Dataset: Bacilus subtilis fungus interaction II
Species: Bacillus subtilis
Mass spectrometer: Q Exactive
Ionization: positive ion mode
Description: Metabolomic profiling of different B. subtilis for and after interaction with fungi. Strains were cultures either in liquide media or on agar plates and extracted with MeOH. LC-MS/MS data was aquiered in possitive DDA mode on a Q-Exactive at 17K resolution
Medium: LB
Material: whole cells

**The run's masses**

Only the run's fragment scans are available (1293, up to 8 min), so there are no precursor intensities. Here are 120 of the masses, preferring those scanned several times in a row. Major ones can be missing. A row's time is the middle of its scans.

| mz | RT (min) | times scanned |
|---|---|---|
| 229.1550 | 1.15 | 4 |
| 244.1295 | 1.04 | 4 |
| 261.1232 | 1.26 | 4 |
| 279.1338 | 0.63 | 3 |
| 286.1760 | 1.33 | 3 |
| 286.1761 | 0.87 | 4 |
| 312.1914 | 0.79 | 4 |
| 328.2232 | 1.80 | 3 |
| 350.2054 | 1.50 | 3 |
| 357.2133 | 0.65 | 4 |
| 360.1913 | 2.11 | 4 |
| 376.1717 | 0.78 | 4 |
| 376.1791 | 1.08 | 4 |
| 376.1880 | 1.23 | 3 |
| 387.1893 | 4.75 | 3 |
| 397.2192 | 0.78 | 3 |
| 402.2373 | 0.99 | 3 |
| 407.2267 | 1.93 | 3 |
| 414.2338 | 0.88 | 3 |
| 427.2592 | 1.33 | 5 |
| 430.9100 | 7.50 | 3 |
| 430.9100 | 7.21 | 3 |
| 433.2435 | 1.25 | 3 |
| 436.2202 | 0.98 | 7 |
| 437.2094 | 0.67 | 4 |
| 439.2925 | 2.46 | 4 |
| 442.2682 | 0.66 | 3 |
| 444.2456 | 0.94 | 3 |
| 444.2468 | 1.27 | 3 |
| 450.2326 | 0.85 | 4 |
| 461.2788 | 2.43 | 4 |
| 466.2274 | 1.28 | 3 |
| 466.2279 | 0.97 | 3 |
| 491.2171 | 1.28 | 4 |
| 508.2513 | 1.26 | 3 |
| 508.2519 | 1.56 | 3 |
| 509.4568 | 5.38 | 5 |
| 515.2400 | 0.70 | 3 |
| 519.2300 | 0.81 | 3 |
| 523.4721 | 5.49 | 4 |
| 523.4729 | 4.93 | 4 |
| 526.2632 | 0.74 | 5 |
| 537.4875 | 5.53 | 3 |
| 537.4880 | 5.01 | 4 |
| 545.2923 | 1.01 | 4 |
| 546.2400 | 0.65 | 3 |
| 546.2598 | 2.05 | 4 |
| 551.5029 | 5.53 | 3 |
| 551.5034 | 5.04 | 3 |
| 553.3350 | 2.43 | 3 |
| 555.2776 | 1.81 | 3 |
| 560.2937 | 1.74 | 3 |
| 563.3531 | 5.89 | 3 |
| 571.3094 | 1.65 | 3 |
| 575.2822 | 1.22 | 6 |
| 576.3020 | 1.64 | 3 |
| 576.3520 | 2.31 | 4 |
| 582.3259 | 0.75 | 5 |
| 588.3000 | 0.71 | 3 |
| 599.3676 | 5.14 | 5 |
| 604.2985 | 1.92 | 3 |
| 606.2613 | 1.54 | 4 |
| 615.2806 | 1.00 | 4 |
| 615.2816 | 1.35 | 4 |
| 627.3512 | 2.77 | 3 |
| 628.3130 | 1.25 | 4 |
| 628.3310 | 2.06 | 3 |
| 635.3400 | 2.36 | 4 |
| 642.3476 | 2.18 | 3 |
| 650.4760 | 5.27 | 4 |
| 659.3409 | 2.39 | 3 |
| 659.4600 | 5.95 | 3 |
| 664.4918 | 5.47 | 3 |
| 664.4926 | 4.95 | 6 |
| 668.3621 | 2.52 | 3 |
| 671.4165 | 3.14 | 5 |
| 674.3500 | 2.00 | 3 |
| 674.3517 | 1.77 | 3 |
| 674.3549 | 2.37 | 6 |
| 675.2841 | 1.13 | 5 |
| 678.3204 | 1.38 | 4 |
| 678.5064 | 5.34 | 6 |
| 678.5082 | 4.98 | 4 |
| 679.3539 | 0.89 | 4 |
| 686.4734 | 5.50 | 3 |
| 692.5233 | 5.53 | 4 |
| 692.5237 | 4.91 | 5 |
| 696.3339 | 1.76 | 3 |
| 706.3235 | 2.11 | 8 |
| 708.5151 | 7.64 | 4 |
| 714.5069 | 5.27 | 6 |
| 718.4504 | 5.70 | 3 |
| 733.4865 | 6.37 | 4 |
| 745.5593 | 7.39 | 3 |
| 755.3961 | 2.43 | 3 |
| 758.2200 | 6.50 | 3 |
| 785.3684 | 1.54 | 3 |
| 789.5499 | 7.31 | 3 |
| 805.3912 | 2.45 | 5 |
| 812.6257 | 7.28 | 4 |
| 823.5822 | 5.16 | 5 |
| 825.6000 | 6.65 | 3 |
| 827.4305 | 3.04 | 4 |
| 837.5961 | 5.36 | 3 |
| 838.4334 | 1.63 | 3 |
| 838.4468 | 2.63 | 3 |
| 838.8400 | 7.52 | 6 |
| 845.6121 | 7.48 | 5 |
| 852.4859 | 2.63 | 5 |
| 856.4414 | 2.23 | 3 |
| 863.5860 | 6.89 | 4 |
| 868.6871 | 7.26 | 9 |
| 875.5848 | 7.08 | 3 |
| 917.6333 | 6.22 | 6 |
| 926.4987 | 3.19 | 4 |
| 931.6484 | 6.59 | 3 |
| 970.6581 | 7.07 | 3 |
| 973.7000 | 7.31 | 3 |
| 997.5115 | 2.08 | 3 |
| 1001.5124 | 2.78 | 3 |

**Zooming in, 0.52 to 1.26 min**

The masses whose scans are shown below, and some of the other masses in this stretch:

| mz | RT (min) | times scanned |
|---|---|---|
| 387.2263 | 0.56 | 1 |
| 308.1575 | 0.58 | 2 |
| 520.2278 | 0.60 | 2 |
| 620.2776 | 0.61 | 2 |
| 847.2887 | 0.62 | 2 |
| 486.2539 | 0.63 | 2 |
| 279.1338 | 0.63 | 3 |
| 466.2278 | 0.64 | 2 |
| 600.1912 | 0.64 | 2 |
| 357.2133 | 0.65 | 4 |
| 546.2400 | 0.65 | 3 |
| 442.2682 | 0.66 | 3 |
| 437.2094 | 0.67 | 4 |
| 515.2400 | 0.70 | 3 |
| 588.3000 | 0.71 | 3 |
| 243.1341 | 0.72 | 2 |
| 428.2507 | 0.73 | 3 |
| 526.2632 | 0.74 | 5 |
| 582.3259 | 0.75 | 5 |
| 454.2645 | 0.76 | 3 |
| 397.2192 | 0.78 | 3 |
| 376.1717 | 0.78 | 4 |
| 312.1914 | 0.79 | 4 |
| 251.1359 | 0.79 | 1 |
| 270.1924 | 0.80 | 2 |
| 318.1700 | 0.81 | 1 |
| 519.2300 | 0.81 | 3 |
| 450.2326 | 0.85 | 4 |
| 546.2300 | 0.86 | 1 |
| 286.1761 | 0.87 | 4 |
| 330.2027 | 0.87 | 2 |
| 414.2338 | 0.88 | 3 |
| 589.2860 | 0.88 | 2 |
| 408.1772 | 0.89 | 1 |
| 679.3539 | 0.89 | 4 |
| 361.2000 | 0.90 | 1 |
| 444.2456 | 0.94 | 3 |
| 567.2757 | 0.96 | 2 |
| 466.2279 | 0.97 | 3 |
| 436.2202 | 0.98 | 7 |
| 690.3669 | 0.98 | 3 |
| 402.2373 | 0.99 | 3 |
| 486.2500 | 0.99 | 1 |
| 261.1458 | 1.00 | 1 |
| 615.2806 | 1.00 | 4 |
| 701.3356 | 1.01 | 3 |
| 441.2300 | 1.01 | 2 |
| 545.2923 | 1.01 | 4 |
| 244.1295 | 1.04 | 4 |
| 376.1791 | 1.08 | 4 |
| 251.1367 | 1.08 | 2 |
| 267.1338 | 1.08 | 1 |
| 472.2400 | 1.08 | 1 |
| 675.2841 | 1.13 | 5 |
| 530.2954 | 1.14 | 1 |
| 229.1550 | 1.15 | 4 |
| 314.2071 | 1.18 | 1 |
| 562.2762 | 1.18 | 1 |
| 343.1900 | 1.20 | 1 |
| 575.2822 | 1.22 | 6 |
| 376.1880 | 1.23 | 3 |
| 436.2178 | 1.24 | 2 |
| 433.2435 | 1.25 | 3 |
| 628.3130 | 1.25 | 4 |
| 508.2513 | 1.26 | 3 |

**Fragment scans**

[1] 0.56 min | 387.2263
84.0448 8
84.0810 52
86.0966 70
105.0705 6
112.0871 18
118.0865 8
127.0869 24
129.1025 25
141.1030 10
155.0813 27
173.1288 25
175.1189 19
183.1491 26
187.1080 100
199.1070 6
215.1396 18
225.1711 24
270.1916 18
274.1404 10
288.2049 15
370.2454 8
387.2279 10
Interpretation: Best ion formula, uncertain: C17H31N4O6+. This ion alone may not settle the call.

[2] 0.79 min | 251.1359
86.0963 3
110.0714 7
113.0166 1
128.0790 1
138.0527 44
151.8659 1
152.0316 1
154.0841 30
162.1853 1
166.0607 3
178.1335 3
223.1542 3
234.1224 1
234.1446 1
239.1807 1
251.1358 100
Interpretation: C11H20N2NaO3+; most likely C11H20N2O3 as [M+Na]+. No structure assigned. Likely class: Carboxylic acids and derivatives. This ion alone may not settle the call.

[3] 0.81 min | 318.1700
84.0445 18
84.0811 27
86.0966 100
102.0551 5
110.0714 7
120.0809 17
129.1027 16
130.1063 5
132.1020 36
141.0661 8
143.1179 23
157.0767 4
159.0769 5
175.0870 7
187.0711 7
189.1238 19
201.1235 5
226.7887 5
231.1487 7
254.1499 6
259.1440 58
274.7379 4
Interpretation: Low-mass fragments fit 120.0809 C8H10N+, 102.0551 C4H8NO2+, 86.0966 C5H12N+, 84.0811 C5H10N+, 84.0445 C4H6NO+. No confident formula. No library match.

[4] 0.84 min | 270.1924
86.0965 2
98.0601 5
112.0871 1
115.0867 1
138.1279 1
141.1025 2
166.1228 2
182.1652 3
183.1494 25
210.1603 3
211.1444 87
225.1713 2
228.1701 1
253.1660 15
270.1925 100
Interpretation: Precursor loses NH3 to 253.1660. [M+H]+ of C12H23N5O2; a weak lead is cyclo(L-Leu-Arg), CC(C)CC1NC(=O)C(CCCNC(=N)N)NC1=O or something close to it. Likely class: Carboxylic acids and derivatives.
Chance of each structure for C12H23N5O2 [M+H]+: cyclo(L-Leu-Arg), CC(C)CC1NC(=O)C(CCCNC(=N)N)NC1=O (0.36); CCC(C)C1NC(=O)C(CCCNC(=N)N)NC1=O (in silico) (0.08); not listed (0.56)

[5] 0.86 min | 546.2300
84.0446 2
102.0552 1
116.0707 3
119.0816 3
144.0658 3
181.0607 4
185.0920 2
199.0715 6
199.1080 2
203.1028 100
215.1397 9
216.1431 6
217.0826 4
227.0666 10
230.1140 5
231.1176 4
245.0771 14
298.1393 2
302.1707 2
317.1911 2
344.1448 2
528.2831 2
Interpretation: Tentative formulas, best first: C23H36N3O12+, score 0.11. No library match.

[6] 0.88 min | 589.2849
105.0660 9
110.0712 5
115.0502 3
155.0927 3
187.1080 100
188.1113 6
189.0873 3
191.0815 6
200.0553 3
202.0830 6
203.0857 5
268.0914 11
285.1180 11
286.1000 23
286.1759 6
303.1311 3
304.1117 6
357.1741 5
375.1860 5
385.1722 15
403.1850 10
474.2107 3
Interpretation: C24H41N6O11+; most likely C24H40N6O11 as [M+H]+. No structure assigned. A better scan would help confirm this.

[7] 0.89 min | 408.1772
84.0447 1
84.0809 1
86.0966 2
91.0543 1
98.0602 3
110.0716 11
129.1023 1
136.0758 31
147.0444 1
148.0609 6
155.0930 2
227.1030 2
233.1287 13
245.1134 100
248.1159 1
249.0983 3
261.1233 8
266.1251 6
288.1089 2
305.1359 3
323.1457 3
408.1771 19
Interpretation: Likely Tyr-Pro-Glu, NC(Cc1ccc(O)cc1)C(=O)N1CCCC1C(=O)NC(CCC(=O)O)C(=O)O or a close isomer (C19H25N3O7, [M+H]+). Likely class: Polypeptides.

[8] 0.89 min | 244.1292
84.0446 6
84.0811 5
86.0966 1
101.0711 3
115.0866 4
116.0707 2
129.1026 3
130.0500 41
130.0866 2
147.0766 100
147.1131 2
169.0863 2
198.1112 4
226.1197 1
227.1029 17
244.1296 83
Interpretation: Precursor loses NH3 to 227.1029. Peaks explained: 227.1029 C10H15N2O4+, 147.0766 C5H11N2O3+, 130.0500 C5H8NO3+. [M+H]+ of C10H17N3O4; a weak lead is Pro-Gln, NC(=O)CCC(NC(=O)C1CCCN1)C(=O)O or something close to it. Likely class: Carboxylic acids and derivatives.

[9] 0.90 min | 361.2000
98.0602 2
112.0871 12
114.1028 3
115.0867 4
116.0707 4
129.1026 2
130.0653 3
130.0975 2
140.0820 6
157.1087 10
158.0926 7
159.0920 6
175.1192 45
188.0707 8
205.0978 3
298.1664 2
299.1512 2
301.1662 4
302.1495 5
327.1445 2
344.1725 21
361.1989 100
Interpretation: Precursor loses NH3 to 344.1725. Fragment formulas: 344.1725 C17H22N5O3+, 175.1192 C6H15N4O2+. [M+H]+ of C17H24N6O3; a weak lead is N=C(N)NCCCC(N)C(=O)NC(Cc1c[nH]c2ccccc12)C(=O)O or something close to it. Likely class: Carboxylic acids and derivatives.

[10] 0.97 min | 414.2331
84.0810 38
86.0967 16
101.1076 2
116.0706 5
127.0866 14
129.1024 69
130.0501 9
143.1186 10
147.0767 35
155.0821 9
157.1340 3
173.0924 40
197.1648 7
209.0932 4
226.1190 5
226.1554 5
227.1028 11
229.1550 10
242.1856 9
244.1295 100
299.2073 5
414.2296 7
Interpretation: Low-mass fragments fit 143.1186 C7H15N2O+, 130.0501 C5H8NO3+, 116.0706 C5H10NO2+, 86.0967 C5H12N+, 84.0810 C5H10N+. No confident formula. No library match.

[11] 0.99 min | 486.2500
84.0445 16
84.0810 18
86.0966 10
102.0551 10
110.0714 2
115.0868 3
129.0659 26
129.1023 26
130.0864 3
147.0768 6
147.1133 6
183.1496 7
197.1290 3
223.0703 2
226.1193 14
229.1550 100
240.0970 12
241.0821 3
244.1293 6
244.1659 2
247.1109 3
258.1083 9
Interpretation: Low-mass fragments fit 129.0659 C5H9N2O2+, 102.0551 C4H8NO2+, 86.0966 C5H12N+, 84.0810 C5H10N+, 84.0445 C4H6NO+. No confident formula. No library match.

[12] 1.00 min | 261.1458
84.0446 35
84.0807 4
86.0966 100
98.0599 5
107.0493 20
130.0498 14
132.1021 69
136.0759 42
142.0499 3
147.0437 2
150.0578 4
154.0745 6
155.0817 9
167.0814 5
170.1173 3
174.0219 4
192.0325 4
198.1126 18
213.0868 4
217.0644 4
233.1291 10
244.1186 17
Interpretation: Precursor loses NH3 to 244.1186, C5H7NO3 to 132.1021. Fragments: 132.1021 C6H14NO2+, 86.0966 C5H12N+. [M+H]+ of C11H20N2O5; a weak lead is gamma-Glutamylleucine, CC(C)CC(NC(=O)CCC(N)C(=O)O)C(=O)O or something close to it. Likely class: Carboxylic acids and derivatives.

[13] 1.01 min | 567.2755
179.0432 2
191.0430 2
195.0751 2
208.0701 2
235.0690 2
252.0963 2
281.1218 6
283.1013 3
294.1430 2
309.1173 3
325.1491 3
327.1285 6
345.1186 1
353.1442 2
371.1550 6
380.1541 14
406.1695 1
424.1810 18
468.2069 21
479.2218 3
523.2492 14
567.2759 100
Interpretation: Assigned product ions: 479.2218 C19H32N6NaO7+, 380.1541 C14H23N5NaO6+, 208.0701 C7H11N3NaO3+, 191.0430 C7H8N2NaO3+. C23H40N6NaO9+; most likely C23H40N6O9 as [M+Na]+. No structure assigned.
Chance of each structure for C23H40N6O9 [M+Na]+: CC(C)C(NC(=O)C1CCCN1C(=O)C(NC(=O)C(CCC(N)=O)NC(=O)C(N)C(C)O)C(C)O)C(=O)O (in silico) (0.18); not listed (0.82)

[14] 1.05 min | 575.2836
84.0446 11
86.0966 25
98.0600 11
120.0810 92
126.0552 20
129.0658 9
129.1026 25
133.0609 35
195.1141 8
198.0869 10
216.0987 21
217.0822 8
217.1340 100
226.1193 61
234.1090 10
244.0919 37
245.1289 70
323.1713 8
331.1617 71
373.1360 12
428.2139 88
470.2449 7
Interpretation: Likely NC(=O)CCC(NC(=O)C1CCCN1C(=O)C1CCCN1C(=O)C(N)Cc1ccccc1)C(=O)NC(CO)C(=O)O or a close isomer (C27H38N6O8, [M+H]+). Likely class: Polypeptides. A better scan would help confirm this.

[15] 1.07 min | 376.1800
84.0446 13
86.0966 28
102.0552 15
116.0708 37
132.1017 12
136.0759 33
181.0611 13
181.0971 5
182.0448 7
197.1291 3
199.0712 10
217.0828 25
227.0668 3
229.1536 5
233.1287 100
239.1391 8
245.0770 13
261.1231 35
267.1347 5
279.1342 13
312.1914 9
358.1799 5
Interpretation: Low-mass fragments fit 116.0708 C5H10NO2+, 102.0552 C4H8NO2+, 86.0966 C5H12N+, 84.0446 C4H6NO+. No confident formula. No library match.

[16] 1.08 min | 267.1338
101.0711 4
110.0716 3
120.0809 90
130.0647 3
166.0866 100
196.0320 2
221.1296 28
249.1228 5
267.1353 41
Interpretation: Likely H-Thr-Phe-OH, CC(O)C(N)C(=O)NC(Cc1ccccc1)C(=O)O or a close isomer (C13H18N2O4, [M+H]+). Likely class: Carboxylic acids and derivatives.

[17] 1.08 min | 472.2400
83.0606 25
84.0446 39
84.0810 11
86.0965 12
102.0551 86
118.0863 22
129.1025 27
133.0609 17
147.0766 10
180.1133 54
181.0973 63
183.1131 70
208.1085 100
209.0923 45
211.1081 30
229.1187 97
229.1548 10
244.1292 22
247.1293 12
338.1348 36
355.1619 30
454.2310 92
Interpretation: Precursor loses H2O to 454.2310. C20H34N5O8+; most likely C20H33N5O8 as [M+H]+. No structure assigned.
Chance of each structure for C20H33N5O8 [M+H]+: CC(C)C(NC(=O)C(CCC(=O)O)NC(=O)C1CCCN1C(=O)C(N)CCC(N)=O)C(=O)O (in silico) (0.13); CC(C)C(NC(=O)C(CCC(=O)O)NC(=O)C(CCC(N)=O)NC(=O)C1CCCN1)C(=O)O (in silico) (0.03); not listed (0.84)

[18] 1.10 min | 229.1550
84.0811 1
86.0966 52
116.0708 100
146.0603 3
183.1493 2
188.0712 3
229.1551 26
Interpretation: Assigned product ions: 116.0708 C5H10NO2+, 86.0966 C5H12N+. [M+H]+ of C11H20N2O3; a weak lead is H-Ile-Pro-OH, CCC(C)C(N)C(=O)N1CCCC1C(=O)O or something close to it. Likely class: Carboxylic acids and derivatives.
Chance of each structure for C11H20N2O3 [M+H]+: H-Ile-Pro-OH, CCC(C)C(N)C(=O)N1CCCC1C(=O)O (0.18); Leucylproline, CC(C)CC(N)C(=O)N1CCCC1C(=O)O (0.14); not listed (0.68)

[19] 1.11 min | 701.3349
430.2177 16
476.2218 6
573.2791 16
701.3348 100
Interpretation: C29H46N10NaO9+; most likely C29H46N10O9 as [M+Na]+. No structure assigned. Likely class: Polypeptides. A better scan would help confirm this.
Chance of each structure for C29H46N10O9 [M+Na]+: CC(C)CC(NC(=O)CNC(=O)C(CCC(N)=O)NC(=O)C(N)Cc1cnc[nH]1)C(=O)N1CCCC1C(=O)NC(CCC(N)=O)C(=O)O (0.45); CCC(C)C(NC(=O)CNC(=O)C(CCC(N)=O)NC(=O)C(N)Cc1cnc[nH]1)C(=O)N1CCCC1C(=O)NC(CCC(N)=O)C(=O)O (in silico) (0.06); not listed (0.49)

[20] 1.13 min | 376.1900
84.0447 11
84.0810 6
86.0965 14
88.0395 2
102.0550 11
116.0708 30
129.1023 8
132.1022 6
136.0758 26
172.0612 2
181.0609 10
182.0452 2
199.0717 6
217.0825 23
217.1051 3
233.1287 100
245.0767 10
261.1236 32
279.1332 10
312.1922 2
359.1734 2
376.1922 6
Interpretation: [M+H]+ of C19H25N3O5; a weak lead is Pro-Tyr-Pro, O=C(NC(Cc1ccc(O)cc1)C(=O)N1CCCC1C(=O)O)C1CCCN1 or something close to it.

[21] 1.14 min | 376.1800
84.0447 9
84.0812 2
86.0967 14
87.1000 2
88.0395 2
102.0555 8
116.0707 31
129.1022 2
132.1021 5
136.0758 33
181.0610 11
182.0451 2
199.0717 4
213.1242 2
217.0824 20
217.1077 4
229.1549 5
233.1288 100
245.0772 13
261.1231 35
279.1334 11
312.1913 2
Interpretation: Low-mass fragments fit 116.0707 C5H10NO2+, 102.0555 C4H8NO2+, 86.0967 C5H12N+, 84.0447 C4H6NO+. No confident formula. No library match.

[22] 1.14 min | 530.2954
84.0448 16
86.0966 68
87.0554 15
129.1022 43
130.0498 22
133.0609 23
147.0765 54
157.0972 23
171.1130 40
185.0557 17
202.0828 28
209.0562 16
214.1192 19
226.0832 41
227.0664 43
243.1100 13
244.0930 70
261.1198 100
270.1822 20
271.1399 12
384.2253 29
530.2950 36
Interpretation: C22H40N7O8+; most likely C22H39N7O8 as [M+H]+. No structure assigned. Likely class: Polypeptides. A better scan would help confirm this.

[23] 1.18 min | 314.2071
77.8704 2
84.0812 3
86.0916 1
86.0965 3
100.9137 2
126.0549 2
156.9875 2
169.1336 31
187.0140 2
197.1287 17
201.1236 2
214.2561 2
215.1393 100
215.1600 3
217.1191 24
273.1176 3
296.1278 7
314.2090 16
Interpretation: [M+H]+ of C15H27N3O4; a weak lead is Val-Pro-Val, CC(C)C(N)C(=O)N1CCCC1C(=O)NC(C(=O)O)C(C)C or something close to it.

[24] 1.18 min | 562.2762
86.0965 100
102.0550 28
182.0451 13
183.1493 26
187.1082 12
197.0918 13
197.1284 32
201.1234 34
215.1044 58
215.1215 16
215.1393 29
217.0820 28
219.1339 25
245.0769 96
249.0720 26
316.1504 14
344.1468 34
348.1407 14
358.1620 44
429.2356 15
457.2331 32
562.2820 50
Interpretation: C23H40N5O11+; most likely C23H39N5O11 as [M+H]+. No structure assigned.

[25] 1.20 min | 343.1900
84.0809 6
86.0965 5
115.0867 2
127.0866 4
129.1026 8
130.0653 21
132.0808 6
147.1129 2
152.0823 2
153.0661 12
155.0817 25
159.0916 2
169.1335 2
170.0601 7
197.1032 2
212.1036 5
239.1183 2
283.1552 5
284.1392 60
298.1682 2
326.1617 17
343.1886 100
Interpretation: [M+H]+ of C17H22N6O2; a weak lead is NC(N)=NCCCC1NC(=O)C(Cc2c[nH]c3ccccc23)NC1=O or something close to it. Likely class: Indoles and derivatives.

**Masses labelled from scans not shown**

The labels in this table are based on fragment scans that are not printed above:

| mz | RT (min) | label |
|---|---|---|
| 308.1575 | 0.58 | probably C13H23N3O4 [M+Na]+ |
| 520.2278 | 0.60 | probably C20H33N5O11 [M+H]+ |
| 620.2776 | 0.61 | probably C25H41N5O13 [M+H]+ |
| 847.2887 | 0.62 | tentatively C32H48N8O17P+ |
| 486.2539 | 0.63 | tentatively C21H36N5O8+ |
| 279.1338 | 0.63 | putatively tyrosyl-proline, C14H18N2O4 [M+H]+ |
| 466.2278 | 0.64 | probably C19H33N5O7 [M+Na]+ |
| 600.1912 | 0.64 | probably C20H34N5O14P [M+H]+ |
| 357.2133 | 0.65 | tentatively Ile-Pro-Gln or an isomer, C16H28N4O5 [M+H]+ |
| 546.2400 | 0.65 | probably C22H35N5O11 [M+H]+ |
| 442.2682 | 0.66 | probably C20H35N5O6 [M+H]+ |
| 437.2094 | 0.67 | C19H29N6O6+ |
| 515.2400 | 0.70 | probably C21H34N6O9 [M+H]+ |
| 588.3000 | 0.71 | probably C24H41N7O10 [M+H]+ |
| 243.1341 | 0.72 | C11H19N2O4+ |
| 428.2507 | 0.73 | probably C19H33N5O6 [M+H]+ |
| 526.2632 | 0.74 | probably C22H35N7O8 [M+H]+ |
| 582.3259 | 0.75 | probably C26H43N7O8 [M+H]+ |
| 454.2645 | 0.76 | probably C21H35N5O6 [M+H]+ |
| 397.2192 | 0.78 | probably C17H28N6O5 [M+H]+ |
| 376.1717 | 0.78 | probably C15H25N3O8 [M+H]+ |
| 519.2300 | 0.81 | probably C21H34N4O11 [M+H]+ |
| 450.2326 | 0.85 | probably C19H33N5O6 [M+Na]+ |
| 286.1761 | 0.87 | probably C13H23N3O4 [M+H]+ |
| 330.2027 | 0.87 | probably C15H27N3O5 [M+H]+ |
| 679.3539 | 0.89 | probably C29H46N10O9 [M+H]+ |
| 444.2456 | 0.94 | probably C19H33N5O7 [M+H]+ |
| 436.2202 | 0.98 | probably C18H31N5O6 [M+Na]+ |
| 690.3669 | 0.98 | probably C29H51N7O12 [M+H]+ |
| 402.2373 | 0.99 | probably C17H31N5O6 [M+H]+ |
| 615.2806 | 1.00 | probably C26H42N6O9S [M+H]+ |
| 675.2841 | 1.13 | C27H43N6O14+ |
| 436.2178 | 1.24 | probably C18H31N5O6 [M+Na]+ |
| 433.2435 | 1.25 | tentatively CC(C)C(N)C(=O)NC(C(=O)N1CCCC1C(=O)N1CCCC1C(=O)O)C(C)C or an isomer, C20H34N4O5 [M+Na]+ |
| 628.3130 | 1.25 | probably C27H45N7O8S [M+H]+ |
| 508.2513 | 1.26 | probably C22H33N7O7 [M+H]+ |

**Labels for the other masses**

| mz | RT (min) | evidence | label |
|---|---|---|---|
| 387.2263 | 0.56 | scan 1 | tentatively C17H31N4O6+ |
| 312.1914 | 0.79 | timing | probably [M+H-H2O]+ of the molecule that gives 330.2027 (C15H27N3O5) |
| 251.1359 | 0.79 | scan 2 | probably C11H20N2O3 [M+Na]+ |
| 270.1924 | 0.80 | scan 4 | tentatively cyclo(L-Leu-Arg) or an isomer, C12H23N5O2 [M+H]+ |
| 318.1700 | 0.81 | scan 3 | unlabelled |
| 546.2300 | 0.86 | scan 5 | unlabelled |
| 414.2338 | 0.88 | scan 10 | unlabelled |
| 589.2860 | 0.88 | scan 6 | probably C24H40N6O11 [M+H]+ |
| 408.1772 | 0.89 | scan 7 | likely Tyr-Pro-Glu or an isomer, C19H25N3O7 [M+H]+ |
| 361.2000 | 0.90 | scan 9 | tentatively N=C(N)NCCCC(N)C(=O)NC(Cc1c[nH]c2ccccc12)C(=O)O or an isomer, C17H24N6O3 [M+H]+ |
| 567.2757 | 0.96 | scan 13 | probably C23H40N6O9 [M+Na]+ |
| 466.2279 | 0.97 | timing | probably [M+Na]+ of the molecule that gives 444.2456 (C19H33N5O7) |
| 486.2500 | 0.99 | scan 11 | unlabelled |
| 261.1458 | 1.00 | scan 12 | tentatively gamma-Glutamylleucine or an isomer, C11H20N2O5 [M+H]+ |
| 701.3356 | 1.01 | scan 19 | probably C29H46N10O9 [M+Na]+ |
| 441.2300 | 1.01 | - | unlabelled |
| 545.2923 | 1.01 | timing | probably [M+H]+ of the molecule that gives 567.2757 (C23H40N6O9) |
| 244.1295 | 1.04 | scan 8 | tentatively Pro-Gln or an isomer, C10H17N3O4 [M+H]+ |
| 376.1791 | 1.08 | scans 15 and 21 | unlabelled |
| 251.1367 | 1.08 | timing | probably [M+Na]+ of the molecule that gives 229.1550 (tentatively H-Ile-Pro-OH or an isomer) |
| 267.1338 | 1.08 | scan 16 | likely H-Thr-Phe-OH or an isomer, C13H18N2O4 [M+H]+ |
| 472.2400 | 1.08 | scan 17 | probably C20H33N5O8 [M+H]+ |
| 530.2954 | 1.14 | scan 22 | probably C22H39N7O8 [M+H]+ |
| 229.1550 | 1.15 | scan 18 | tentatively H-Ile-Pro-OH or an isomer, C11H20N2O3 [M+H]+ |
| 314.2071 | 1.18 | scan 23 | tentatively Val-Pro-Val or an isomer, C15H27N3O4 [M+H]+ |
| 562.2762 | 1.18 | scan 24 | probably C23H39N5O11 [M+H]+ |
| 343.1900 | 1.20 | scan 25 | tentatively NC(N)=NCCCC1NC(=O)C(Cc2c[nH]c3ccccc23)NC1=O or an isomer, C17H22N6O2 [M+H]+ |
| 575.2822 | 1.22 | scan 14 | likely NC(=O)CCC(NC(=O)C1CCCN1C(=O)C1CCCN1C(=O)C(N)Cc1ccccc1)C(=O)NC(CO)C(=O)O or an isomer, C27H38N6O8 [M+H]+ |
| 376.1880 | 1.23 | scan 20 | tentatively Pro-Tyr-Pro or an isomer, C19H25N3O5 [M+H]+ |

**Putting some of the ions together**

- At 0.87 min, 2 masses probably come from one molecule, C15H27N3O5: 330.2027 [M+H]+ and 312.1914 [M+H-H2O]+.
- At 0.94 min, 2 masses probably come from one molecule, C19H33N5O7: 444.2456 [M+H]+ and 466.2279 [M+Na]+.
- At 0.96 min, 2 masses probably come from one molecule, C23H40N6O9: 567.2757 [M+Na]+ and 545.2923 [M+H]+.
- At 1.15 min, 2 masses probably come from one molecule, tentatively H-Ile-Pro-OH or an isomer (C11H20N2O3): 229.1550 [M+H]+ and 251.1367 [M+Na]+.